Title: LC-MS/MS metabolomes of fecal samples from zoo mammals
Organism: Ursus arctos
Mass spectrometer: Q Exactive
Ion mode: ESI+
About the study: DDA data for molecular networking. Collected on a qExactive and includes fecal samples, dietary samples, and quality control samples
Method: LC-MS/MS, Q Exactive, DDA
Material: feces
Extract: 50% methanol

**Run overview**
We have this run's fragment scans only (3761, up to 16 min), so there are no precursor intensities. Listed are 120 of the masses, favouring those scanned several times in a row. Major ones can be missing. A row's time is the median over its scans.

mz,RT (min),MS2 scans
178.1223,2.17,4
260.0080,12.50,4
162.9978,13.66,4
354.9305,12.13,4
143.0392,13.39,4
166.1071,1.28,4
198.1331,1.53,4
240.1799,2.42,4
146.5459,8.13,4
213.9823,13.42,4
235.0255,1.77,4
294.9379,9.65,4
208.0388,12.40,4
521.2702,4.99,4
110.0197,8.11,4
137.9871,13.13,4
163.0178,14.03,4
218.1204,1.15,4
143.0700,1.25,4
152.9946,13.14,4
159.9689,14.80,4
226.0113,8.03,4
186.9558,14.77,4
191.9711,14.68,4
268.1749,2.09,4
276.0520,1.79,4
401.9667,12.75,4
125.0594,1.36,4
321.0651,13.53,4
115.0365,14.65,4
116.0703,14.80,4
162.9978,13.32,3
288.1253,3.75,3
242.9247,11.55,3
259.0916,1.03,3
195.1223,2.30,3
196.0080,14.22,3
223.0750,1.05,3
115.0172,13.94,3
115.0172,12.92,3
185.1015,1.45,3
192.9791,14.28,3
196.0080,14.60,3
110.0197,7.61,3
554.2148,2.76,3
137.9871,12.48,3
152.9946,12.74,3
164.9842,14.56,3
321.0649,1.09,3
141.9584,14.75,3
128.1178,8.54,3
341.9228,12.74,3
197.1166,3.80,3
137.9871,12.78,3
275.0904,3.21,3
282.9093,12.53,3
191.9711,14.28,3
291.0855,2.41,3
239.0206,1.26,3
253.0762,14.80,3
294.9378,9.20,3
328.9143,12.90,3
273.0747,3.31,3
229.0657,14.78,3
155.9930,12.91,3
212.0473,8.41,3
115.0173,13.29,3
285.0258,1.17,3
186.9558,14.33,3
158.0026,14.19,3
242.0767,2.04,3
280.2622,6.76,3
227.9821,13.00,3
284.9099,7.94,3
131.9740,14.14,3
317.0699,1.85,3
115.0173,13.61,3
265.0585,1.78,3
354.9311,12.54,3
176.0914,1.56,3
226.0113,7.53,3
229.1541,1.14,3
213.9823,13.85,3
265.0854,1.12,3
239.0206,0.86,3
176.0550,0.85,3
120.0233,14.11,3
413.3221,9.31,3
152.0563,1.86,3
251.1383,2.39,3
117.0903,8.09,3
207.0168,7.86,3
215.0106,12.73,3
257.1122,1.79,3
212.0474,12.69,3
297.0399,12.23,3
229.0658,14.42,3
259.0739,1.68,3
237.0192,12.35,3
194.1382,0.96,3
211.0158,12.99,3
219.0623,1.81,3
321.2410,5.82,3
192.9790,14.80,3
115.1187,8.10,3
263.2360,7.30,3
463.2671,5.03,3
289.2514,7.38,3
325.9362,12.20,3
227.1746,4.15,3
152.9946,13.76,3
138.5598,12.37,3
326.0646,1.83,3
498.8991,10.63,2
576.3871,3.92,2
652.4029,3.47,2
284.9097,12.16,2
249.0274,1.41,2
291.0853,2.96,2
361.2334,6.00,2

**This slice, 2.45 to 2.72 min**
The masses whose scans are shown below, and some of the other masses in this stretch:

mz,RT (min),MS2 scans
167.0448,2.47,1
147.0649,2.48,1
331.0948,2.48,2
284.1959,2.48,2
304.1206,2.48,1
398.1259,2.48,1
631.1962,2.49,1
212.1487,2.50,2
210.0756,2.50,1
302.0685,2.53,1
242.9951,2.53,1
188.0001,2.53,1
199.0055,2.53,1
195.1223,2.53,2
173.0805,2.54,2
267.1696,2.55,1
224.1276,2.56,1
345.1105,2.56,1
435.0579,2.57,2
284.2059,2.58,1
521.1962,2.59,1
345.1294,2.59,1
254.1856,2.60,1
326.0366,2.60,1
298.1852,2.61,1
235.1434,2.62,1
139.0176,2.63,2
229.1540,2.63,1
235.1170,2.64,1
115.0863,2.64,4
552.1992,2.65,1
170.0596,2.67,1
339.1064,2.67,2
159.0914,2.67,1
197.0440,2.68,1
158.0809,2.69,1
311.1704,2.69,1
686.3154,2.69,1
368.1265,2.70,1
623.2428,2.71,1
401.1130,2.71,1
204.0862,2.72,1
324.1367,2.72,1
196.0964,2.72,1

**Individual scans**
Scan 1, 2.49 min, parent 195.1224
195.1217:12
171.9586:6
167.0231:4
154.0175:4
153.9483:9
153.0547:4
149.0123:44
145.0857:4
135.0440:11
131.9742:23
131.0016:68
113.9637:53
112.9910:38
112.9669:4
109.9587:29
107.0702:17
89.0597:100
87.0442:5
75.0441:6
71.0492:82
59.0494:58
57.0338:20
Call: Fragments: 107.0702 C4H11O3+, 89.0597 C4H9O2+, 75.0441 C3H7O2+, 71.0492 C4H7O+, 59.0494 C3H7O+, 57.0338 C3H5O+. Best ion formula, uncertain: C8H19O5+.

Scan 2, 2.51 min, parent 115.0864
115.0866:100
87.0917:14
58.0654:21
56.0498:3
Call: Fragments: 87.0917 C4H11N2+, 58.0654 C3H8N+. [M+H]+ of C5H10N2O; best candidate, uncertain: 1,3-Dimethyl-2-imidazolidinone, CN1CCN(C)C1=O.
Possible structures for C5H10N2O [M+H]+ (probability): 1,3-Dimethyl-2-imidazolidinone, CN1CCN(C)C1=O, p=0.68; 1-methylpiperazin-2-one, CN1CCNCC1=O, p=0.07; not listed, p=0.25

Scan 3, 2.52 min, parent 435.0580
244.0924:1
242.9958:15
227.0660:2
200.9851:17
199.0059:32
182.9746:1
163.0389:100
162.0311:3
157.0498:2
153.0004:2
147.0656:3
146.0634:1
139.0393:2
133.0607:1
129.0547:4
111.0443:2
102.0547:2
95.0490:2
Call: Ion C16H19O12S+, likely [M+H]+ of C16H18O12S; structure open. Likely class: Organooxygen compounds.

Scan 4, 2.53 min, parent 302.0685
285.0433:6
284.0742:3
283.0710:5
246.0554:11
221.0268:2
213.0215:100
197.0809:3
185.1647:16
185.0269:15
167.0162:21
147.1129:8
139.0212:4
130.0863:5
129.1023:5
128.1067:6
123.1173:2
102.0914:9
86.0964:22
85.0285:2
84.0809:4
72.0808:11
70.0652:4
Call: Composition C12H16NO6S+; not identified further. This scan alone may not settle the call.
Possible structures for C12H15NO6S [M+H]+ (probability): NC(CSc1cc(CCC(=O)O)cc(O)c1O)C(=O)O (in silico), p=0.11; not listed, p=0.89

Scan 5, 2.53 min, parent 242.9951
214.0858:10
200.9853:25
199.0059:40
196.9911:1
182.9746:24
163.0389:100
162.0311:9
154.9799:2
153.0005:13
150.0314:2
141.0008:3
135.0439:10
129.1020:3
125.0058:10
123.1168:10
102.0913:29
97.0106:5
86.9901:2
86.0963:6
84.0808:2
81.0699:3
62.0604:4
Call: Fragment formulas: 200.9853 C7H5O5S+, 199.0059 C8H7O4S+, 163.0389 C9H7O3+. Composition C9H7O6S+; not identified further.

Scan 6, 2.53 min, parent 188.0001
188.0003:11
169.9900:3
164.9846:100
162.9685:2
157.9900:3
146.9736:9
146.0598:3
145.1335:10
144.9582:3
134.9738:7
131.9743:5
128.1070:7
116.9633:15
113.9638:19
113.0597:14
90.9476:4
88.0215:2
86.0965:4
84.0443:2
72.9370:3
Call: Likely inorganic or metal-containing ion.

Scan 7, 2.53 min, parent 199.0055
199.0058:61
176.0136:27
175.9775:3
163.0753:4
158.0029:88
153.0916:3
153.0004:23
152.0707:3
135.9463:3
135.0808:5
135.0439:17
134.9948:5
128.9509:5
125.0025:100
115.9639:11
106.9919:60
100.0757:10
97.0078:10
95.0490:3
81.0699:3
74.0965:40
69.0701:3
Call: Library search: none. No formula scored well. Neutral losses: CH2O2 to 153.0004.

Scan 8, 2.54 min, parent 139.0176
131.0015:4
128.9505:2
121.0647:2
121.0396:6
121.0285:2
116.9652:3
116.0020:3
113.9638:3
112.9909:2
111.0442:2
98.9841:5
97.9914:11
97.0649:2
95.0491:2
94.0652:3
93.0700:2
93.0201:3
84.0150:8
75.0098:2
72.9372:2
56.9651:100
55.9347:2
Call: Reads as calcium adduct ion (CaC4H7N2O+).

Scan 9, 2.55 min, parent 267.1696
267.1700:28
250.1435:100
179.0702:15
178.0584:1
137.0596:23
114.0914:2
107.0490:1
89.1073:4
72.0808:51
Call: Likely COc1cc(CCC(=O)NCCCCN)ccc1O (C14H22N2O3, [M+H]+). Likely class: Phenols.
Possible structures for C14H22N2O3 [M+H]+ (probability): COc1cc(CCC(=O)NCCCCN)ccc1O, p=0.77; not listed, p=0.23

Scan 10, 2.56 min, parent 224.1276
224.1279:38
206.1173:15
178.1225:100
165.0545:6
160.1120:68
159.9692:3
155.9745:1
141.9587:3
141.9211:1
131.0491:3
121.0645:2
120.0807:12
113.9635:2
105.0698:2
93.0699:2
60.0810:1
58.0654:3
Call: Peaks explained: 206.1173 C12H16NO2+, 178.1225 C11H16NO+, 160.1120 C11H14N+. C12H17NO3, [M+H]+, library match (level 2). SMILES c1ccccc1CC(NCC(C)O)C(=O)O

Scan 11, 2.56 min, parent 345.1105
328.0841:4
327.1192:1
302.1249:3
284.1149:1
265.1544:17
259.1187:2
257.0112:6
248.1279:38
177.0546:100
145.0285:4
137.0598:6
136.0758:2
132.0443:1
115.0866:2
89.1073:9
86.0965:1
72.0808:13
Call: Ion C14H21N2O6S+, likely [M+H]+ of C14H20N2O6S; structure open.
Possible structures for C14H20N2O6S [M+H]+ (probability): COc1cc(C=CC(O)=NCCCCN)ccc1OS(=O)(=O)O, p=0.45; not listed, p=0.55

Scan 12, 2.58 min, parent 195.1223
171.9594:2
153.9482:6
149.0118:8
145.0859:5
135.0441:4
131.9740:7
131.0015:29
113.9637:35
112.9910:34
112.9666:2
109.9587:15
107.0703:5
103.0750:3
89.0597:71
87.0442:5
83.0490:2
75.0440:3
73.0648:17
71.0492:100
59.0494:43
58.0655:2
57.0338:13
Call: Assigned product ions: 89.0597 C4H9O2+, 73.0648 C4H9O+, 71.0492 C4H7O+, 59.0494 C3H7O+. Best ion formula, uncertain: C8H19O5+.

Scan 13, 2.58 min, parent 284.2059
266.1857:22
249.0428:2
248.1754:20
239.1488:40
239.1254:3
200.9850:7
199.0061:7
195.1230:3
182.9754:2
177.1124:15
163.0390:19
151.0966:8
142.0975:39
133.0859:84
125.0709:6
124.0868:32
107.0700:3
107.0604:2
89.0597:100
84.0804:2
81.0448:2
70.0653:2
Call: Assigned product ions: 239.1488 C10H23O6+, 133.0859 C6H13O3+, 89.0597 C4H9O2+. Best ion formula, uncertain: C12H30NO6+.

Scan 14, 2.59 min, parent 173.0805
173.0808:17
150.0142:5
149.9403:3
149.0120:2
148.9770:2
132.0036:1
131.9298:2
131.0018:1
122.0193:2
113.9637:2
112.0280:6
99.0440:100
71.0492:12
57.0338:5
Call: Fragment formulas: 99.0440 C5H7O2+, 71.0492 C4H7O+, 57.0338 C3H5O+. Best ion formula, uncertain: C8H13O4+.

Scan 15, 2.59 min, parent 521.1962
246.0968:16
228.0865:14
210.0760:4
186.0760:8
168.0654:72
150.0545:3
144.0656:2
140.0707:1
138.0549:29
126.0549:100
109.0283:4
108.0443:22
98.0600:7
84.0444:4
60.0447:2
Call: Assigned product ions: 246.0968 C10H16NO6+, 228.0865 C10H14NO5+, 168.0654 C8H10NO3+, 138.0549 C7H8NO2+, 126.0549 C6H8NO2+, 108.0443 C6H6NO+. Composition C21H33N2O13+; not identified further.
Possible structures (probability): (DAG)(NAM)-None, CC(=O)NC1C(OC2C(CO)OC(O)C(NC(C)=O)C2OC(C)C(=O)O)OC(COC(C)=O)C(O)C1O as [M+H-H2O]+, p=0.27; CC(=O)NC1C(OC2C3COC(O3)C(NC(C)=O)C2OC(C)C(=O)O)OC(COC(C)=O)C(O)C1O as [M+H]+ (in silico), p=0.09; not listed, p=0.64

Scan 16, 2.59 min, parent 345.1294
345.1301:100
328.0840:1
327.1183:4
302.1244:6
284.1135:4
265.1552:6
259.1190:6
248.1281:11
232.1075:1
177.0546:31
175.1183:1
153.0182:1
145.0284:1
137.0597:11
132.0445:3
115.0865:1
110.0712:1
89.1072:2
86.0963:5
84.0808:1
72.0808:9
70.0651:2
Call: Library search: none. No formula scored well. Neutral losses: HNCO to 302.1244. Fragments with one fitting formula: 137.0597 C8H9O2+, 89.1072 C4H13N2+, 86.0963 C5H12N+, 72.0808 C4H10N+, 70.0651 C4H8N+. Often a marker: 86.0963 (leucine or isoleucine immonium); isomers are possible.

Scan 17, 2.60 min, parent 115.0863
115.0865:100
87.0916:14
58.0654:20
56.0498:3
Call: Fragments: 87.0916 C4H11N2+, 58.0654 C3H8N+, 56.0498 C3H6N+. [M+H]+ of C5H10N2O; best candidate, uncertain: 1,3-Dimethyl-2-imidazolidinone, CN1CCN(C)C1=O.
Possible structures for C5H10N2O [M+H]+ (probability): 1,3-Dimethyl-2-imidazolidinone, CN1CCN(C)C1=O, p=0.68; 1-methylpiperazin-2-one, CN1CCNCC1=O, p=0.07; not listed, p=0.25

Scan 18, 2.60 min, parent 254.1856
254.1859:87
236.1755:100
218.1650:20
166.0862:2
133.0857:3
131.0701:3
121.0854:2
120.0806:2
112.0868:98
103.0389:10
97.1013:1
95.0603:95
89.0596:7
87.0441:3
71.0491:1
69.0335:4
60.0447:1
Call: Peaks explained: 236.1755 C13H22N3O+, 218.1650 C13H20N3+, 112.0868 C5H10N3+, 95.0603 C5H7N2+. Ion C13H24N3O2+, likely [M+H]+ of C13H23N3O2; structure open. Likely class: Fatty Acyls.
Possible structures for C13H23N3O2 [M+H]+ (probability): CCCCCC(O)CC(=O)NCCc1cnc[nH]1 (in silico), p=0.14; not listed, p=0.86

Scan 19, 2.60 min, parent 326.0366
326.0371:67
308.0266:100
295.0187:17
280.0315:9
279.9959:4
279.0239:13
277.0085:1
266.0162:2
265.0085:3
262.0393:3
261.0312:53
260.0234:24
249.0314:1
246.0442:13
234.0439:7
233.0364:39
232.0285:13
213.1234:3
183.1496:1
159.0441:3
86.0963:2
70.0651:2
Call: Assigned product ions: 308.0266 C11H10N5O2S2+, 260.0234 C10H6N5O2S+, 246.0442 C10H8N5OS+, 232.0285 C9H6N5OS+. Likely Urothion, CSc1c(C(O)CO)sc2nc3nc(N)[nH]c(=O)c3nc12 (C11H11N5O3S2, [M+H]+). Likely class: Pteridines and derivatives.
Possible structures for C11H11N5O3S2 [M+H]+ (probability): Urothion, CSc1c(C(O)CO)sc2nc3nc(N)[nH]c(=O)c3nc12, p=0.77; not listed, p=0.23

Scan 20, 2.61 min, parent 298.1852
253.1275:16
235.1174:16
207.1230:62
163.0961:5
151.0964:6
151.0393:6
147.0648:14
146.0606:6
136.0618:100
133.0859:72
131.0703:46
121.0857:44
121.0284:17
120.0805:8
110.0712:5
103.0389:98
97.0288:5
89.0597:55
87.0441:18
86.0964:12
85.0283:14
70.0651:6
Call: Best ion formula, uncertain: C12H28NO7+. This spectrum alone may not be enough to confirm it.
Possible structures for C12H24O7 [M+NH4]+ (probability): O=CCOCCOCCOCCOCCOCCO, p=0.08; 1,4,7,10,13,16-hexaoxacyclooctadecan-2-ol, OC1COCCOCCOCCOCCOCCO1, p=0.05; not listed, p=0.87

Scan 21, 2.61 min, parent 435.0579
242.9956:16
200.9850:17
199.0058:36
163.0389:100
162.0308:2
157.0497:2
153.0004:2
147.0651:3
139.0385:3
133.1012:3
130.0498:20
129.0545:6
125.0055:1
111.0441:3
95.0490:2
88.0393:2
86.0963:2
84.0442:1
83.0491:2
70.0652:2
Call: Fragment formulas: 200.9850 C7H5O5S+, 199.0058 C8H7O4S+, 163.0389 C9H7O3+. Ion C16H19O12S+, likely [M+H]+ of C16H18O12S; structure open. Likely class: Organooxygen compounds.

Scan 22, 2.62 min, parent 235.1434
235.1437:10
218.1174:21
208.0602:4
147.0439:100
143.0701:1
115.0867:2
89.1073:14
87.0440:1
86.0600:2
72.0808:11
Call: Likely Coumaroyl putrescin, NCCCCNC(=O)C=Cc1ccc(O)cc1 (C13H18N2O2, [M+H]+). Likely class: Cinnamic acids and derivatives.
Possible structures for C13H18N2O2 [M+H]+ (probability): Coumaroyl putrescin, NCCCCNC(=O)C=Cc1ccc(O)cc1, p=0.89; not listed, p=0.11

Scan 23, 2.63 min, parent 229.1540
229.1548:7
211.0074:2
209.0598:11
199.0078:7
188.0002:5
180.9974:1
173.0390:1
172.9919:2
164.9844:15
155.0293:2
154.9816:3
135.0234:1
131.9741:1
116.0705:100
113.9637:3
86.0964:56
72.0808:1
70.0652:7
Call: Fragment formulas: 116.0705 C5H10NO2+, 86.0964 C5H12N+, 70.0652 C4H8N+. Ion C11H21N2O3+, likely [M+H]+ of C11H20N2O3; structure open. Likely class: Carboxylic acids and derivatives.
Possible structures for C11H20N2O3 [M+H]+ (probability): Leucylproline, CC(C)CC(N)C(=O)N1CCCC1C(=O)O, p=0.18; H-Ile-Pro-OH, CCC(C)C(N)C(=O)N1CCCC1C(=O)O, p=0.12; not listed, p=0.70

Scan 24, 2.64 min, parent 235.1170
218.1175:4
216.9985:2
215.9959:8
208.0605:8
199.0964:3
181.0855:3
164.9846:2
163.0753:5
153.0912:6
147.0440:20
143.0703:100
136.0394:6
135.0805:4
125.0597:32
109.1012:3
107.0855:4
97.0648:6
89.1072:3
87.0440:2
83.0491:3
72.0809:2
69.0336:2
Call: Assigned product ions: 147.0440 C9H7O2+, 143.0703 C7H11O3+, 125.0597 C7H9O2+, 97.0648 C6H9O+. Ion C10H19O6+, likely [M+H]+ of C10H18O6; structure open.

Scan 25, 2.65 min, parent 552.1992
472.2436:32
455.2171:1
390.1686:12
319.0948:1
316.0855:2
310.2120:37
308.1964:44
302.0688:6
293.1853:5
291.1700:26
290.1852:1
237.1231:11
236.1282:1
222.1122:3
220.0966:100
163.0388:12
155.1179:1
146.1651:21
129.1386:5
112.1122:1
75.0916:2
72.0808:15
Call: Fragments: 310.2120 C16H28N3O3+, 308.1964 C16H26N3O3+, 220.0966 C12H14NO3+. Ion C25H34N3O9S+, likely [M+H]+ of C25H33N3O9S; structure open.

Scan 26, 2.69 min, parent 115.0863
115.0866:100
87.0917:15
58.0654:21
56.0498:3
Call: Assigned product ions: 87.0917 C4H11N2+, 58.0654 C3H8N+, 56.0498 C3H6N+. [M+H]+ of C5H10N2O; best candidate, uncertain: 1,3-Dimethyl-2-imidazolidinone, CN1CCN(C)C1=O.
Possible structures for C5H10N2O [M+H]+ (probability): 1,3-Dimethyl-2-imidazolidinone, CN1CCN(C)C1=O, p=0.68; 1-methylpiperazin-2-one, CN1CCNCC1=O, p=0.07; not listed, p=0.25

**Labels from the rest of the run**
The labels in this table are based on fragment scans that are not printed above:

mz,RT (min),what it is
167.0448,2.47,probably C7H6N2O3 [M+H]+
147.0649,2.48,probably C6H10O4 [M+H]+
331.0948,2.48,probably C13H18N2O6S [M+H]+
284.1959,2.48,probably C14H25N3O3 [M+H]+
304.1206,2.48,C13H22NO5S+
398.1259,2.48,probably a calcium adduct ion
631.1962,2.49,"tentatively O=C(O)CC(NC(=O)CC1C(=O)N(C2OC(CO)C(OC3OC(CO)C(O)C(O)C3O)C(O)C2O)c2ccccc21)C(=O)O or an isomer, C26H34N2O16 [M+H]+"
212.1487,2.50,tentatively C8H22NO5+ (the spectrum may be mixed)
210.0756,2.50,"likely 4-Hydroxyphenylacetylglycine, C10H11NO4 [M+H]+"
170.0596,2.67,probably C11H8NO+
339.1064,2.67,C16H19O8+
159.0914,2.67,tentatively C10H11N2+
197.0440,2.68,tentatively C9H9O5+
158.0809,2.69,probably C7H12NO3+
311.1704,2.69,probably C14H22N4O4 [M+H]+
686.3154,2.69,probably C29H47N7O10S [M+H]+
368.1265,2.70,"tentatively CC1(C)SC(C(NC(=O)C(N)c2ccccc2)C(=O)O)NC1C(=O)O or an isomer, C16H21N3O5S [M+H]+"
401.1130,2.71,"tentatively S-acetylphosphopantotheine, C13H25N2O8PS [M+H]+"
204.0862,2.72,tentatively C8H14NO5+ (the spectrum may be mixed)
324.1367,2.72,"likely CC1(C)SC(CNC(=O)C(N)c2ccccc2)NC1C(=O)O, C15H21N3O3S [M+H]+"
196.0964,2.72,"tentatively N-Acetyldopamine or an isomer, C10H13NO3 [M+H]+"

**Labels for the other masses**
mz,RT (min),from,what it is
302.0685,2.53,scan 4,probably C12H16NO6S+
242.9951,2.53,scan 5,C9H7O6S+
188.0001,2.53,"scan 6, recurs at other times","probably an inorganic or metal-containing ion (perhaps background, or a peak's tail)"
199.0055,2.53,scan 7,not assigned
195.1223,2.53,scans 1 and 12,tentatively C8H19O5+
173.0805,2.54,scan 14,tentatively C8H13O4+
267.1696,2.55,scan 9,"likely COc1cc(CCC(=O)NCCCCN)ccc1O, C14H22N2O3 [M+H]+"
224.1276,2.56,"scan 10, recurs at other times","putatively CC(O)CNC(Cc1ccccc1)C(=O)O, C12H17NO3 [M+H]+ (perhaps background, or a peak's tail)"
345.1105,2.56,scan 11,probably C14H20N2O6S [M+H]+
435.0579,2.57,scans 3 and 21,probably C16H18O12S [M+H]+
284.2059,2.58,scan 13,tentatively C12H30NO6+
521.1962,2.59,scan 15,C21H33N2O13+
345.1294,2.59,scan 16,not assigned
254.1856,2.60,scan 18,probably C13H23N3O2 [M+H]+
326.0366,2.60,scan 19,"likely Urothion, C11H11N5O3S2 [M+H]+"
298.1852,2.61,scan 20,tentatively C12H28NO7+
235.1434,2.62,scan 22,"likely Coumaroyl putrescin, C13H18N2O2 [M+H]+"
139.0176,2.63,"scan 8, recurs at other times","probably a calcium adduct ion (perhaps background, or a peak's tail)"
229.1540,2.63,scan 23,probably C11H20N2O3 [M+H]+
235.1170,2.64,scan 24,probably C10H18O6 [M+H]+
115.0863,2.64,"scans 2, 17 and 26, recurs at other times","tentatively 1,3-Dimethyl-2-imidazolidinone, C5H10N2O [M+H]+ (perhaps background, or a peak's tail)"
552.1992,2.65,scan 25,probably C25H33N3O9S [M+H]+
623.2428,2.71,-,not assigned